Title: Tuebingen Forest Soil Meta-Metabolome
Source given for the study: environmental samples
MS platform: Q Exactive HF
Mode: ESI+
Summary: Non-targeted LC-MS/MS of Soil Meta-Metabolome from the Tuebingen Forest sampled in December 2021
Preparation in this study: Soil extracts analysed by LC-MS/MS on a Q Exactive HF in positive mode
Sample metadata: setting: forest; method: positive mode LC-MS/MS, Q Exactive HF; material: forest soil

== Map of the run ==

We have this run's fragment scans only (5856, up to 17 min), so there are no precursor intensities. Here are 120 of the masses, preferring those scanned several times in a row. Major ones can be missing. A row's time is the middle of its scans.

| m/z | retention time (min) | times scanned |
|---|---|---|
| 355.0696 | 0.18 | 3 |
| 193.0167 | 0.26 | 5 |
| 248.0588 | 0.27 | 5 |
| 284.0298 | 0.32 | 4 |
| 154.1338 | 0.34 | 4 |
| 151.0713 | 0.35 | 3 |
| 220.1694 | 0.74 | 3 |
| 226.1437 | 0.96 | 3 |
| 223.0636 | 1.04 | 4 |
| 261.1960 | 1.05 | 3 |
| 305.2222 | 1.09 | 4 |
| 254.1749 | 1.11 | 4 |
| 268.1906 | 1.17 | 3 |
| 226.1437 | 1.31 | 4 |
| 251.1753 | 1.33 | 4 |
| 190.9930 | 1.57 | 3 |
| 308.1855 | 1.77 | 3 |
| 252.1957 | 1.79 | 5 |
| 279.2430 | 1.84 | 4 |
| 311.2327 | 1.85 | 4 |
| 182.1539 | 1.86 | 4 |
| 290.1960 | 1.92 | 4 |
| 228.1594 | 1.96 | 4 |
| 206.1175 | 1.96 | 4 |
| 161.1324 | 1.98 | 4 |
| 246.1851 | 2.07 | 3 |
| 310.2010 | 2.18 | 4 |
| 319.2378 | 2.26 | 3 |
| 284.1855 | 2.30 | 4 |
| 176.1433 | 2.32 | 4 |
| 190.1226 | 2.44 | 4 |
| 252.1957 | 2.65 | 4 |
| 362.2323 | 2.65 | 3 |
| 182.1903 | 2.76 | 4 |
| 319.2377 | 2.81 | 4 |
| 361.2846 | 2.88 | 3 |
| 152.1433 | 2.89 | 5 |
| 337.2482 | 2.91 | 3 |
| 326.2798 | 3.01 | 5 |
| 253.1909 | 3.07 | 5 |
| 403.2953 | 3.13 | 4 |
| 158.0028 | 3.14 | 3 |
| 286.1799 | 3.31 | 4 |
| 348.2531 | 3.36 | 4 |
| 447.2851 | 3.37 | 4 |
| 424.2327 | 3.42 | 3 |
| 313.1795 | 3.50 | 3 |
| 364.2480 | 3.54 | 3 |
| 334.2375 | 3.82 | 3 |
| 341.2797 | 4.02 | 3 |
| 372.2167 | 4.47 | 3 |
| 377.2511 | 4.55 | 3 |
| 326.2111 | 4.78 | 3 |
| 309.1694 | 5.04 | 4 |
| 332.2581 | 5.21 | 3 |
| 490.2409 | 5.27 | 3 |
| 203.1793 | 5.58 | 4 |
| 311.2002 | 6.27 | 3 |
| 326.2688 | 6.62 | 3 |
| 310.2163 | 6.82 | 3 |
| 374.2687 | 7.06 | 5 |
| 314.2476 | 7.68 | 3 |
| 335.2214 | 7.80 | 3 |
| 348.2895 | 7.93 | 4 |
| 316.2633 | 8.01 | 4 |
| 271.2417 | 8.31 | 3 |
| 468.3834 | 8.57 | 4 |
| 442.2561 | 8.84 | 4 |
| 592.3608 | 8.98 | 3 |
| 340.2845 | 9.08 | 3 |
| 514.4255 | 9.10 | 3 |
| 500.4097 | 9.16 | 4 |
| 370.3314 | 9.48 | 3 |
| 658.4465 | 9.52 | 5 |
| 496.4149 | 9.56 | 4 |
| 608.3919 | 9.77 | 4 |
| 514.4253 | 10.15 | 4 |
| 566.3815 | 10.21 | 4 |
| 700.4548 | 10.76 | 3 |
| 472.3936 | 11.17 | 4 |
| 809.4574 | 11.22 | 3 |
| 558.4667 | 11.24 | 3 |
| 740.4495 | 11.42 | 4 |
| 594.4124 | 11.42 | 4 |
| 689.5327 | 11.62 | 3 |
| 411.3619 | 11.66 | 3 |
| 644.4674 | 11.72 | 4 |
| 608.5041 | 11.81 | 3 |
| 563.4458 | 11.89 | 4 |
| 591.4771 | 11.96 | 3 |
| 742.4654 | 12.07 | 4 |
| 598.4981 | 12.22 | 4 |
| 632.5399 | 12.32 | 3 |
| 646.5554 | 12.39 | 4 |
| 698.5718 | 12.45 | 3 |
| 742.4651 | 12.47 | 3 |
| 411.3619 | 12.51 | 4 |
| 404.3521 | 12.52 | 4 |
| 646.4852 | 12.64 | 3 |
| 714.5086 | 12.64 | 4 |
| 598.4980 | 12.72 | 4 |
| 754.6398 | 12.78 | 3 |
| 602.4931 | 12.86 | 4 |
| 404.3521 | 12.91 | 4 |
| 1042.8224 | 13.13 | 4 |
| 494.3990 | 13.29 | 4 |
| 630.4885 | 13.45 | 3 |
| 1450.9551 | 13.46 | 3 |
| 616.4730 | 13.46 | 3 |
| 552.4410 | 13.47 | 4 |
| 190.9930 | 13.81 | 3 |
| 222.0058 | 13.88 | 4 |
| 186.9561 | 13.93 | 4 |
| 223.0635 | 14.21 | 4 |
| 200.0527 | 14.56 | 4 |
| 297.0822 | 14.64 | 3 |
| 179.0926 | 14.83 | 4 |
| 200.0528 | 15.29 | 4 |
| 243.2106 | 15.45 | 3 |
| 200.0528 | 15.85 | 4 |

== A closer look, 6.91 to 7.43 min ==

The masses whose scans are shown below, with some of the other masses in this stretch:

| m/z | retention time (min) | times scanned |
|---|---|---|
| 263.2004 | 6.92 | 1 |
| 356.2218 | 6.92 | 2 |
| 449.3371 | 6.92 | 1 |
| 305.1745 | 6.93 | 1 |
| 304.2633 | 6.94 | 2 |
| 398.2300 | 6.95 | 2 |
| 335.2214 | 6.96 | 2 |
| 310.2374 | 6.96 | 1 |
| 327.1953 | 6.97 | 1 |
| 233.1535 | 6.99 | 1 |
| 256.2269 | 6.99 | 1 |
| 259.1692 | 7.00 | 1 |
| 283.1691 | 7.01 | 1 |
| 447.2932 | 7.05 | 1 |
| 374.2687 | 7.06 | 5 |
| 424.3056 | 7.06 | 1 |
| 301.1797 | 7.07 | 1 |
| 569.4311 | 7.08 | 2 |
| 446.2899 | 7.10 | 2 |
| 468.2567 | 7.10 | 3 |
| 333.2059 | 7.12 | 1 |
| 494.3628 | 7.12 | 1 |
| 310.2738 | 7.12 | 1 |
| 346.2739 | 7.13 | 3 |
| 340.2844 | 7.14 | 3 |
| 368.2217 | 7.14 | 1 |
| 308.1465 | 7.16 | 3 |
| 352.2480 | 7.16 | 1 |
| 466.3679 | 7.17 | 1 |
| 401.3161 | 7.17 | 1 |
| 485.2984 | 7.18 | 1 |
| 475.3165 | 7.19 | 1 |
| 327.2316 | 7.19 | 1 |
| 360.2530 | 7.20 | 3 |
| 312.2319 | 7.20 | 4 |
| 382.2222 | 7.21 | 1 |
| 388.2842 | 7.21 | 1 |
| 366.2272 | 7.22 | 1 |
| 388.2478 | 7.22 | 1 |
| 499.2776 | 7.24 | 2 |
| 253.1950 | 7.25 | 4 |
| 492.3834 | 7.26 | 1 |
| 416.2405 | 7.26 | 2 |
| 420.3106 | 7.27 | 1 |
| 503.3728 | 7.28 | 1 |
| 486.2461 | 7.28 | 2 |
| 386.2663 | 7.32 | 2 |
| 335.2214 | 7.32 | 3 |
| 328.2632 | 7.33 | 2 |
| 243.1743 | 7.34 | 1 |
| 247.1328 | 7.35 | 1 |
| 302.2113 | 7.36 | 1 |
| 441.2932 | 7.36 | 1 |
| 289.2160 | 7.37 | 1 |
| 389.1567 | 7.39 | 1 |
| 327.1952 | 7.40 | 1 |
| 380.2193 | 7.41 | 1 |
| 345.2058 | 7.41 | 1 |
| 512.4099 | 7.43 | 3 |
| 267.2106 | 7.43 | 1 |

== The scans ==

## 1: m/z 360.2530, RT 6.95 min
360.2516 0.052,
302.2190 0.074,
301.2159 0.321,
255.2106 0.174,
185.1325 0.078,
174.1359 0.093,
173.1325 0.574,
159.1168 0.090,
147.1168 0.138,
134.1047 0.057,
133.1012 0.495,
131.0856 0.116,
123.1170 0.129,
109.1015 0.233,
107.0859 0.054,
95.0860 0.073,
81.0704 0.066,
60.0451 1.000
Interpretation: Likely formula C22H33NO3 ([M+H]+, ion C22H34NO3+). Likely class: Prenol lipids.
Annotated peaks:
- 360.2516 = precursor
- 301.2159 = C20H29O2+
- 255.2106 = C19H27+
- 109.1015 = C8H13+
- 107.0859 = C8H11+
- 95.0860 = C7H11+
- 81.0704 = C6H9+
- 60.0451 = C2H6NO+

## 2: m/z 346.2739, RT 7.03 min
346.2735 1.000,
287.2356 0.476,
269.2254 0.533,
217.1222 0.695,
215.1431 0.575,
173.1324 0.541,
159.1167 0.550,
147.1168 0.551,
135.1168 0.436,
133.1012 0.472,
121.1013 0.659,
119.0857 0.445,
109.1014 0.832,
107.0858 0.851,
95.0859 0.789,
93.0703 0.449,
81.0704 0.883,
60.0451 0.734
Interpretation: Composition C22H36NO2+; not identified further.
Annotated peaks:
- 346.2735 = precursor
- 217.1222 = C14H17O2+
- 215.1431 = C15H19O+
- 119.0857 = C9H11+
- 109.1014 = C8H13+
- 107.0858 = C8H11+
- 95.0859 = C7H11+
- 93.0703 = C7H9+
- 81.0704 = C6H9+
- 60.0451 = C2H6NO+

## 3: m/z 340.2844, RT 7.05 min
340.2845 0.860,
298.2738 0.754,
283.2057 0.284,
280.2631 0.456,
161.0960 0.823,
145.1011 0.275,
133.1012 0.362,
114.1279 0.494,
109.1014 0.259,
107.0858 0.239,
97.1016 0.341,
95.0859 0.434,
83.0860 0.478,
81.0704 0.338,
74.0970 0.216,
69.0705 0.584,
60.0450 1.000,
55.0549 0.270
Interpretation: Composition C20H38NO3+; not identified further.
Annotated peaks:
- 340.2845 = precursor
- 298.2738 = C18H36NO2+
- 280.2631 = C18H34NO+
- 161.0960 = C11H13O+
- 114.1279 = C7H16N+
- 109.1014 = C8H13+
- 107.0858 = C8H11+
- 97.1016 = C7H13+
- 95.0859 = C7H11+
- 83.0860 = C6H11+
- 81.0704 = C6H9+
- 74.0970 = C4H12N+
- 69.0705 = C5H9+
- 60.0450 = C2H6NO+
- 55.0549 = C4H7+

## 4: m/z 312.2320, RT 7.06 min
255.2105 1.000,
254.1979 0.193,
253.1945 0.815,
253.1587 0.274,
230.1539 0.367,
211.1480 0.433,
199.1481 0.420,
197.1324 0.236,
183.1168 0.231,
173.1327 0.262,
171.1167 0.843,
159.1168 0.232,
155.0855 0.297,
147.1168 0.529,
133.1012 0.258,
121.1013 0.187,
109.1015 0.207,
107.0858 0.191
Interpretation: Composition C21H30NO+; not identified further.
Annotated peaks:
- 255.2105 = C19H27+
- 253.1945 = C19H25+
- 253.1587 = C18H21O+
- 230.1539 = C15H20NO+
- 211.1480 = C16H19+
- 199.1481 = C15H19+
- 197.1324 = C15H17+
- 183.1168 = C14H15+
- 155.0855 = C12H11+
- 109.1015 = C8H13+
- 107.0858 = C8H11+

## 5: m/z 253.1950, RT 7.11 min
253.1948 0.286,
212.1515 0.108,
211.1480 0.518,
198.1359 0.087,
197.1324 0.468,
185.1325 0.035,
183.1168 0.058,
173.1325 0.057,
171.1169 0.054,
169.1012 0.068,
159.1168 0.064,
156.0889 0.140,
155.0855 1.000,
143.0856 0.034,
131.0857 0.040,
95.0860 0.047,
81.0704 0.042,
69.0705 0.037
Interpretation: Composition C19H25+; not identified further.
Annotated peaks:
- 253.1948 = precursor
- 211.1480 = C16H19+
- 197.1324 = C15H17+
- 183.1168 = C14H15+
- 169.1012 = C13H13+
- 155.0855 = C12H11+
- 95.0860 = C7H11+
- 81.0704 = C6H9+

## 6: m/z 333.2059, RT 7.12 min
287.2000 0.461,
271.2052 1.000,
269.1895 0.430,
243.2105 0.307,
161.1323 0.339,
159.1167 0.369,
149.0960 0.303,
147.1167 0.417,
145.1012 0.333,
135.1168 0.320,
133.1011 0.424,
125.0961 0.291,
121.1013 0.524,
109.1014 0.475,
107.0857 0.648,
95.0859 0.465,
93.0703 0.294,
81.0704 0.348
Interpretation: Composition C20H29O4+; not identified further.
Annotated peaks:
- 287.2000 = C19H27O2+
- 271.2052 = C19H27O+
- 269.1895 = C19H25O+
- 243.2105 = C18H27+
- 149.0960 = C10H13O+
- 125.0961 = C8H13O+
- 109.1014 = C8H13+
- 107.0857 = C8H11+
- 95.0859 = C7H11+
- 93.0703 = C7H9+
- 81.0704 = C6H9+

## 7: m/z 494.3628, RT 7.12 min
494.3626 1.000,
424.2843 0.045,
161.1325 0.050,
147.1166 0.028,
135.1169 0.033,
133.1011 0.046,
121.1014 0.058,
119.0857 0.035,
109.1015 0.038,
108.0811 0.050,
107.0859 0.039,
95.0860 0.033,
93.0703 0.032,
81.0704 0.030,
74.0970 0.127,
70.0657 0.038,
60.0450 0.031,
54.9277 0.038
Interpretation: Best ion formula, uncertain: C32H48NO3+. This ion alone may not settle the call.
Annotated peaks:
- 494.3626 = precursor
- 424.2843 = C27H38NO3+
- 119.0857 = C9H11+
- 109.1015 = C8H13+
- 108.0811 = C7H10N+
- 107.0859 = C8H11+
- 95.0860 = C7H11+
- 93.0703 = C7H9+
- 81.0704 = C6H9+
- 74.0970 = C4H12N+
- 70.0657 = C4H8N+
- 60.0450 = C2H6NO+

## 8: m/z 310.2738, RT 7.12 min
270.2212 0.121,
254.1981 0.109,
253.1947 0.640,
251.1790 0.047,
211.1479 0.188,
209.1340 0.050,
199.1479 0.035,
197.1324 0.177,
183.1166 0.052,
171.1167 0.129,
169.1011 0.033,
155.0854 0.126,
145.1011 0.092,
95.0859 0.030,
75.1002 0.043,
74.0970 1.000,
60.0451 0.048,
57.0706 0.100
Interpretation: Composition C19H36NO2+; not identified further. Some main peaks are unassigned, so the spectrum may be mixed.

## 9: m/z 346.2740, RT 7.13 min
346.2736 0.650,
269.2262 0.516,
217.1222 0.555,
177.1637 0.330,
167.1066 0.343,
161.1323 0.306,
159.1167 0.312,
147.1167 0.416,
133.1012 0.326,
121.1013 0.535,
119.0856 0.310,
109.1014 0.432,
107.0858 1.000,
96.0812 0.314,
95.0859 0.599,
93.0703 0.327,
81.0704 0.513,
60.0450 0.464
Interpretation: Composition C22H36NO2+; not identified further.
Annotated peaks:
- 346.2736 = precursor
- 269.2262 = C20H29+
- 217.1222 = C14H17O2+
- 177.1637 = C13H21+
- 167.1066 = C10H15O2+
- 119.0856 = C9H11+
- 109.1014 = C8H13+
- 107.0858 = C8H11+
- 96.0812 = C6H10N+
- 95.0859 = C7H11+
- 93.0703 = C7H9+
- 81.0704 = C6H9+
- 60.0450 = C2H6NO+

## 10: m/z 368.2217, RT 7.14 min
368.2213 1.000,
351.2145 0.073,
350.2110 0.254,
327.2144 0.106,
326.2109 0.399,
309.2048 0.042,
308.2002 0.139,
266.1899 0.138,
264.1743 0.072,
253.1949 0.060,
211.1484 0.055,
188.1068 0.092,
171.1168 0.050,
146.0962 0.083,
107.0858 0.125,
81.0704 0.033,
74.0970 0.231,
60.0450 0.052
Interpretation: Composition C23H30NO3+; not identified further.
Annotated peaks:
- 368.2213 = precursor
- 350.2110 = C23H28NO2+
- 326.2109 = C21H28NO2+
- 308.2002 = C21H26NO+
- 266.1899 = C19H24N+
- 264.1743 = C19H22N+
- 253.1949 = C19H25+
- 211.1484 = C16H19+
- 188.1068 = C12H14NO+
- 146.0962 = C10H12N+
- 107.0858 = C8H11+
- 81.0704 = C6H9+
- 74.0970 = C4H12N+
- 60.0450 = C2H6NO+

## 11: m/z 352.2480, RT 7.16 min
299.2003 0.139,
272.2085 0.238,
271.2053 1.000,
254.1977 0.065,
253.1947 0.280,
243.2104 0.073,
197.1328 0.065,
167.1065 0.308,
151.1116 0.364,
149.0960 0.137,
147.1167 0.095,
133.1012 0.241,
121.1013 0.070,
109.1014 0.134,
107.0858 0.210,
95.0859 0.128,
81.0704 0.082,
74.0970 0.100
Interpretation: Likely formula C20H30O4 ([M+NH4]+, ion C20H34NO4+).
Annotated peaks:
- 299.2003 = C20H27O2+
- 271.2053 = C19H27O+
- 253.1947 = C19H25+
- 243.2104 = C18H27+
- 167.1065 = C10H15O2+
- 151.1116 = C10H15O+
- 149.0960 = C10H13O+
- 109.1014 = C8H13+
- 107.0858 = C8H11+
- 95.0859 = C7H11+
- 81.0704 = C6H9+

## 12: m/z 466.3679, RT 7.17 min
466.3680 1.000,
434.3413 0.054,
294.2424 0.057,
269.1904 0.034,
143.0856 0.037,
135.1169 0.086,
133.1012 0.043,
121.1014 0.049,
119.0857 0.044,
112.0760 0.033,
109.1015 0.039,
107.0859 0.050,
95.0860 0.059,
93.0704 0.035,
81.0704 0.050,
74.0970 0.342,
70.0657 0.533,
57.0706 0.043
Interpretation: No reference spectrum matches. No formula scored well. Precursor loses CH4O to 434.3413. Low-mass fragments fit 143.0856 C11H11+, 119.0857 C9H11+, 112.0760 C6H10NO+, 109.1015 C8H13+, 107.0859 C8H11+, 95.0860 C7H11+, 93.0704 C7H9+.

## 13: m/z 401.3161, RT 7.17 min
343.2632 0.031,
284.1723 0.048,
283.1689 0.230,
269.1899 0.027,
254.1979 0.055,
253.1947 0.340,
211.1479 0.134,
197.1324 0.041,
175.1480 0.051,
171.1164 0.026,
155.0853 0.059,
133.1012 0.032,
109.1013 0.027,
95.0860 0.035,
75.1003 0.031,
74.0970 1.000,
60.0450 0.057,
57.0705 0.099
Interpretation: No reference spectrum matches. Tentative formulas, best first: C25H41N2O2+ 0.64. If right, neutral C25H40N2O2, [M+H]+. Under C25H41N2O2+: fragments: 253.1947 C19H25+, 211.1479 C16H19+, 197.1324 C15H17+, 175.1480 C13H19+, 155.0853 C12H11+, 74.0970 C4H12N+, 60.0450 C2H6NO+, 57.0705 C4H9+.

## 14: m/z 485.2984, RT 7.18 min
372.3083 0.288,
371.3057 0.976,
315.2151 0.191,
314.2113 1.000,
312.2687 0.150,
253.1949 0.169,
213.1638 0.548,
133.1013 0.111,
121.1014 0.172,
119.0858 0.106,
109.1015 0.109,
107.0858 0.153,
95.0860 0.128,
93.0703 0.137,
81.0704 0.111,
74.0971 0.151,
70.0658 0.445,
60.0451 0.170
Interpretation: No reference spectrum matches. No formula scored well. Low-mass fragments fit 119.0858 C9H11+, 109.1015 C8H13+, 107.0858 C8H11+, 95.0860 C7H11+, 93.0703 C7H9+, 81.0704 C6H9+.

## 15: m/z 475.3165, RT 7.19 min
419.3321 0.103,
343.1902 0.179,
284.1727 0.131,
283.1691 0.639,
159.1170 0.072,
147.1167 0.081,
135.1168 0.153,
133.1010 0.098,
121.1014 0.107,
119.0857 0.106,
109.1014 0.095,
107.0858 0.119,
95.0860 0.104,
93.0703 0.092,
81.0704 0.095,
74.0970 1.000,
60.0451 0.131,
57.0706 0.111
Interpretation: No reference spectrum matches. No formula scored well. Low-mass fragments fit 119.0857 C9H11+, 109.1014 C8H13+, 107.0858 C8H11+, 95.0860 C7H11+, 93.0703 C7H9+, 81.0704 C6H9+.

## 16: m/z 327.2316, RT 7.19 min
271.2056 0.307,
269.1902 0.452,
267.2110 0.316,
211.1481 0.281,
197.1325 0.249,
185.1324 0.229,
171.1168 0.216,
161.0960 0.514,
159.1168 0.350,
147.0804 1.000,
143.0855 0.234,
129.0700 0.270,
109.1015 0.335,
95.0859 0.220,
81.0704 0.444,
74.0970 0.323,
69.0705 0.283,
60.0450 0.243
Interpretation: Composition C22H31O2+; not identified further.
Annotated peaks:
- 271.2056 = C19H27O+
- 269.1902 = C19H25O+
- 267.2110 = C20H27+
- 211.1481 = C16H19+
- 197.1325 = C15H17+
- 161.0960 = C11H13O+
- 147.0804 = C10H11O+
- 143.0855 = C11H11+
- 129.0700 = C10H9+
- 109.1015 = C8H13+
- 95.0859 = C7H11+
- 81.0704 = C6H9+
- 69.0705 = C5H9+

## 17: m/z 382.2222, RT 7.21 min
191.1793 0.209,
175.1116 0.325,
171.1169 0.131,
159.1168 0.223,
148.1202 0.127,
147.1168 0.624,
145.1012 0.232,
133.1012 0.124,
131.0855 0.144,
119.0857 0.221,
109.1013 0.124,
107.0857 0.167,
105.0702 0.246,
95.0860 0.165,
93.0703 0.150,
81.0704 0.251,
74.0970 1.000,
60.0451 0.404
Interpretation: Composition C20H32NO6+; not identified further.
Annotated peaks:
- 191.1793 = C14H23+
- 175.1116 = C12H15O+
- 119.0857 = C9H11+
- 109.1013 = C8H13+
- 107.0857 = C8H11+
- 105.0702 = C8H9+
- 95.0860 = C7H11+
- 93.0703 = C7H9+
- 81.0704 = C6H9+

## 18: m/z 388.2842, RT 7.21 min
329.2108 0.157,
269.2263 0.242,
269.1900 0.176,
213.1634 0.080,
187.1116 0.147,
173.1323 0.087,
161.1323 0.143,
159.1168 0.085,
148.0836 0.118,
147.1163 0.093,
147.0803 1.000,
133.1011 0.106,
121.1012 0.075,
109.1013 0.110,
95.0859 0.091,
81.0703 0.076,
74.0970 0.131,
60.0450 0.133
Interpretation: Composition C24H38NO3+; not identified further.
Candidates for C24H34O3 [M+NH4]+, with the chance of each:
- 15% CC(C)c1ccc2c(c1)C(=O)CC1C(C)(C(=O)OC(C)(C)C)CCCC21C
- 85% other
Annotated peaks:
- 329.2108 = C21H29O3+
- 269.2263 = C20H29+
- 269.1900 = C19H25O+
- 213.1634 = C16H21+
- 187.1116 = C13H15O+
- 147.0803 = C10H11O+
- 109.1013 = C8H13+
- 95.0859 = C7H11+
- 81.0703 = C6H9+
- 74.0970 = C4H12N+
- 60.0450 = C2H6NO+

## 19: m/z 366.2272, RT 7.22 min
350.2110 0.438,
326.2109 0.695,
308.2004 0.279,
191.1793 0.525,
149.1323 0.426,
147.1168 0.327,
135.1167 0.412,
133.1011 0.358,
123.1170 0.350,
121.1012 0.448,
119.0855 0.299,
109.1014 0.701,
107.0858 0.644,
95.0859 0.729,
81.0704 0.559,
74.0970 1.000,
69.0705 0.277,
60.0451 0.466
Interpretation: Composition C20H32NO5+; not identified further.
Annotated peaks:
- 191.1793 = C14H23+
- 119.0855 = C9H11+
- 109.1014 = C8H13+
- 107.0858 = C8H11+
- 95.0859 = C7H11+
- 81.0704 = C6H9+
- 69.0705 = C5H9+

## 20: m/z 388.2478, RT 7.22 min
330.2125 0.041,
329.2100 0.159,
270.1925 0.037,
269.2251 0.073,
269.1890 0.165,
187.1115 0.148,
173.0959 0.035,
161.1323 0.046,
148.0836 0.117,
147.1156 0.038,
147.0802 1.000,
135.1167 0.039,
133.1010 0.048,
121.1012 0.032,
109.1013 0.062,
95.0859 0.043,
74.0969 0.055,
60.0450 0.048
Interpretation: Composition C23H34NO4+; not identified further.
Candidates for C23H30O4 [M+NH4]+, with the chance of each:
- 5% C=C(C)c1cc2c(cc1OC(C)=O)C1(C)CCCC(C)(C(=O)OC)C1CC2 (in silico)
- 4% CC(=O)Oc1cc(C)c2c(c1)CCC1C2CCC2(C)C(OC(C)=O)CCC12
- 3% CC(=O)Oc1ccc2c(c1)CC(C)C1C2CCC2(C)C(OC(C)=O)CCC12
- 88% other
Annotated peaks:
- 187.1115 = C13H15O+
- 147.0802 = C10H11O+
- 109.1013 = C8H13+
- 95.0859 = C7H11+

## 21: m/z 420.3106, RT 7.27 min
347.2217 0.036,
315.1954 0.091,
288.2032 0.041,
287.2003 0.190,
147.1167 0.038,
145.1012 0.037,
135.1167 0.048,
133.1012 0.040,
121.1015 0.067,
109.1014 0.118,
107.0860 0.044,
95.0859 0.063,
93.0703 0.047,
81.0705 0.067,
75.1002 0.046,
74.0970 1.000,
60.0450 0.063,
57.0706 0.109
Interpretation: Composition C25H42NO4+; not identified further.
Annotated peaks:
- 287.2003 = C19H27O2+
- 109.1014 = C8H13+
- 107.0860 = C8H11+
- 95.0859 = C7H11+
- 93.0703 = C7H9+
- 81.0705 = C6H9+
- 57.0706 = C4H9+

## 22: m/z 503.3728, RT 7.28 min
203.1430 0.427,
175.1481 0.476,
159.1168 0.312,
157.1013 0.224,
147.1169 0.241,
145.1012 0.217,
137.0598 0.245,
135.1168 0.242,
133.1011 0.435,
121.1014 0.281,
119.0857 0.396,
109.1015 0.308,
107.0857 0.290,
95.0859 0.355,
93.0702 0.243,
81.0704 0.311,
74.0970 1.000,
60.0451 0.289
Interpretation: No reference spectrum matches. No formula scored well. Low-mass fragments fit 137.0598 C8H9O2+, 119.0857 C9H11+, 109.1015 C8H13+, 107.0857 C8H11+, 95.0859 C7H11+, 93.0702 C7H9+.

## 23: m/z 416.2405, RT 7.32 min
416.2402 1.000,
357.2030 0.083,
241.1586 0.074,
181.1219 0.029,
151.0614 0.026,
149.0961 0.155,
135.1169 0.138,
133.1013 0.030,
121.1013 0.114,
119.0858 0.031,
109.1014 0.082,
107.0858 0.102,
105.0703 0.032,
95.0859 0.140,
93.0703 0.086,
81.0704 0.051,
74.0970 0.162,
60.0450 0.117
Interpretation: Composition C22H35NNaO5+; not identified further. This ion alone may not settle the call.
Annotated peaks:
- 416.2402 = precursor
- 357.2030 = C20H30NaO4+
- 241.1586 = C17H21O+
- 181.1219 = C11H17O2+
- 149.0961 = C10H13O+
- 119.0858 = C9H11+
- 109.1014 = C8H13+
- 107.0858 = C8H11+
- 105.0703 = C8H9+
- 95.0859 = C7H11+
- 93.0703 = C7H9+
- 81.0704 = C6H9+
- 74.0970 = C4H12N+
- 60.0450 = C2H6NO+

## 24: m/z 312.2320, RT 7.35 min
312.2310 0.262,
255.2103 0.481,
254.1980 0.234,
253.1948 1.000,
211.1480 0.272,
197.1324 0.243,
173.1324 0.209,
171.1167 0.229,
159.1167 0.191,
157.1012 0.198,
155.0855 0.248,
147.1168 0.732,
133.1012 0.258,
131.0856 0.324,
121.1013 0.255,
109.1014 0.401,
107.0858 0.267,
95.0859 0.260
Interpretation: Composition C21H30NO+; not identified further.
Annotated peaks:
- 312.2310 = precursor
- 255.2103 = C19H27+
- 253.1948 = C19H25+
- 211.1480 = C16H19+
- 197.1324 = C15H17+
- 155.0855 = C12H11+
- 109.1014 = C8H13+
- 107.0858 = C8H11+
- 95.0859 = C7H11+

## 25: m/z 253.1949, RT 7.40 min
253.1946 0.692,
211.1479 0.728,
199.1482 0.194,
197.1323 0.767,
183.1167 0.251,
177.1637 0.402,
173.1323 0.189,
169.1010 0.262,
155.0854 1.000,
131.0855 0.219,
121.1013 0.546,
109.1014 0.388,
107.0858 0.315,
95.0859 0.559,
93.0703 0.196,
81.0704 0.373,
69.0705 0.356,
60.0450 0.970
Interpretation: Composition C19H25+; not identified further.
Annotated peaks:
- 253.1946 = precursor
- 211.1479 = C16H19+
- 199.1482 = C15H19+
- 197.1323 = C15H17+
- 183.1167 = C14H15+
- 177.1637 = C13H21+
- 169.1010 = C13H13+
- 155.0854 = C12H11+
- 109.1014 = C8H13+
- 107.0858 = C8H11+
- 95.0859 = C7H11+
- 93.0703 = C7H9+
- 81.0704 = C6H9+
- 69.0705 = C5H9+

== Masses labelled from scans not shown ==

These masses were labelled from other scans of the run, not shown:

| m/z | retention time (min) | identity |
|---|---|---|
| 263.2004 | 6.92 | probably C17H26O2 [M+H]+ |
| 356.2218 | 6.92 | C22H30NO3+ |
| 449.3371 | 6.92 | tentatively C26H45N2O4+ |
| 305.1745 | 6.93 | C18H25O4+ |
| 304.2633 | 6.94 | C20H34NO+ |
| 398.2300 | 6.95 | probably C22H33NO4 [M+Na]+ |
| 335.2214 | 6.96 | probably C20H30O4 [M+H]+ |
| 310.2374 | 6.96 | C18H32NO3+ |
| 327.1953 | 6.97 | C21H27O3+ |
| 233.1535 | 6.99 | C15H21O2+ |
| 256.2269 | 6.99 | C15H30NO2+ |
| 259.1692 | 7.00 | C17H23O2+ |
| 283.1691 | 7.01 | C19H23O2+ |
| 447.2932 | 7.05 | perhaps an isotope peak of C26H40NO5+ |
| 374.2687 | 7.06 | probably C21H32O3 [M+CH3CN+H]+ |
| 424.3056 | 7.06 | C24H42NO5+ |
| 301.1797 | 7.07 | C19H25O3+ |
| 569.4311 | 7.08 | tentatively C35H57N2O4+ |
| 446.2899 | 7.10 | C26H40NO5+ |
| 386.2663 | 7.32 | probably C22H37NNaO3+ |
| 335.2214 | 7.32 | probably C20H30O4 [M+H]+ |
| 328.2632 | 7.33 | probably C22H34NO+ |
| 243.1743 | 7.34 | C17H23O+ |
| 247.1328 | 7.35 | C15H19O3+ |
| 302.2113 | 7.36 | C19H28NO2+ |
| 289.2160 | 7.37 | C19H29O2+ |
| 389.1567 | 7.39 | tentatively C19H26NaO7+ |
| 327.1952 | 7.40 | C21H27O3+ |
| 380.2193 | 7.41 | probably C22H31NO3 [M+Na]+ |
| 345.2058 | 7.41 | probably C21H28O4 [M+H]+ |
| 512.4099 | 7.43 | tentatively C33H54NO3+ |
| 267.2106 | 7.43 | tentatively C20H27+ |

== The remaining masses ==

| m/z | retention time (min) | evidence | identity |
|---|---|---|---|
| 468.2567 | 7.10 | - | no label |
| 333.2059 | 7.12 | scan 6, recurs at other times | C20H29O4+ (perhaps background, or a peak's tail) |
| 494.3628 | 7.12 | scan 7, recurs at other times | tentatively C32H48NO3+ (perhaps background, or a peak's tail) |
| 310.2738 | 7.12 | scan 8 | probably C19H36NO2+ (the spectrum may be mixed) |
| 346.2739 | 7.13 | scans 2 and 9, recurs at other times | C22H36NO2+ (perhaps background, or a peak's tail) |
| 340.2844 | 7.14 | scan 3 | C20H38NO3+ |
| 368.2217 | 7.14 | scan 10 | C23H30NO3+ |
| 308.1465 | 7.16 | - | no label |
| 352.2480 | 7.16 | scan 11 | probably C20H30O4 [M+NH4]+ |
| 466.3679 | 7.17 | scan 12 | no label |
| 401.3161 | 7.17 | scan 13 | no label |
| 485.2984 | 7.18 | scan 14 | no label |
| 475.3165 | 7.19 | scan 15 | no label |
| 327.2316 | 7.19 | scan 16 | C22H31O2+ |
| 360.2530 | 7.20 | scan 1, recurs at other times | probably C22H33NO3 [M+H]+ (perhaps background, or a peak's tail) |
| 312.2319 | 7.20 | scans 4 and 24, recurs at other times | C21H30NO+ (perhaps background, or a peak's tail) |
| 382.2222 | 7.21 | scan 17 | C20H32NO6+ |
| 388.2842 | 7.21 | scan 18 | C24H38NO3+ |
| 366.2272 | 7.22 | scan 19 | C20H32NO5+ |
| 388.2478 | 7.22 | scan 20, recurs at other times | C23H34NO4+ (perhaps background, or a peak's tail) |
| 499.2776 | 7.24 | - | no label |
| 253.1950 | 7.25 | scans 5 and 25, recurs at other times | C19H25+ (perhaps background, or a peak's tail) |
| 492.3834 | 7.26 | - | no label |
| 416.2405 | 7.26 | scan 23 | probably C22H35NNaO5+ |
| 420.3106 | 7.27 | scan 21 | C25H42NO4+ |
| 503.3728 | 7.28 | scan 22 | no label |
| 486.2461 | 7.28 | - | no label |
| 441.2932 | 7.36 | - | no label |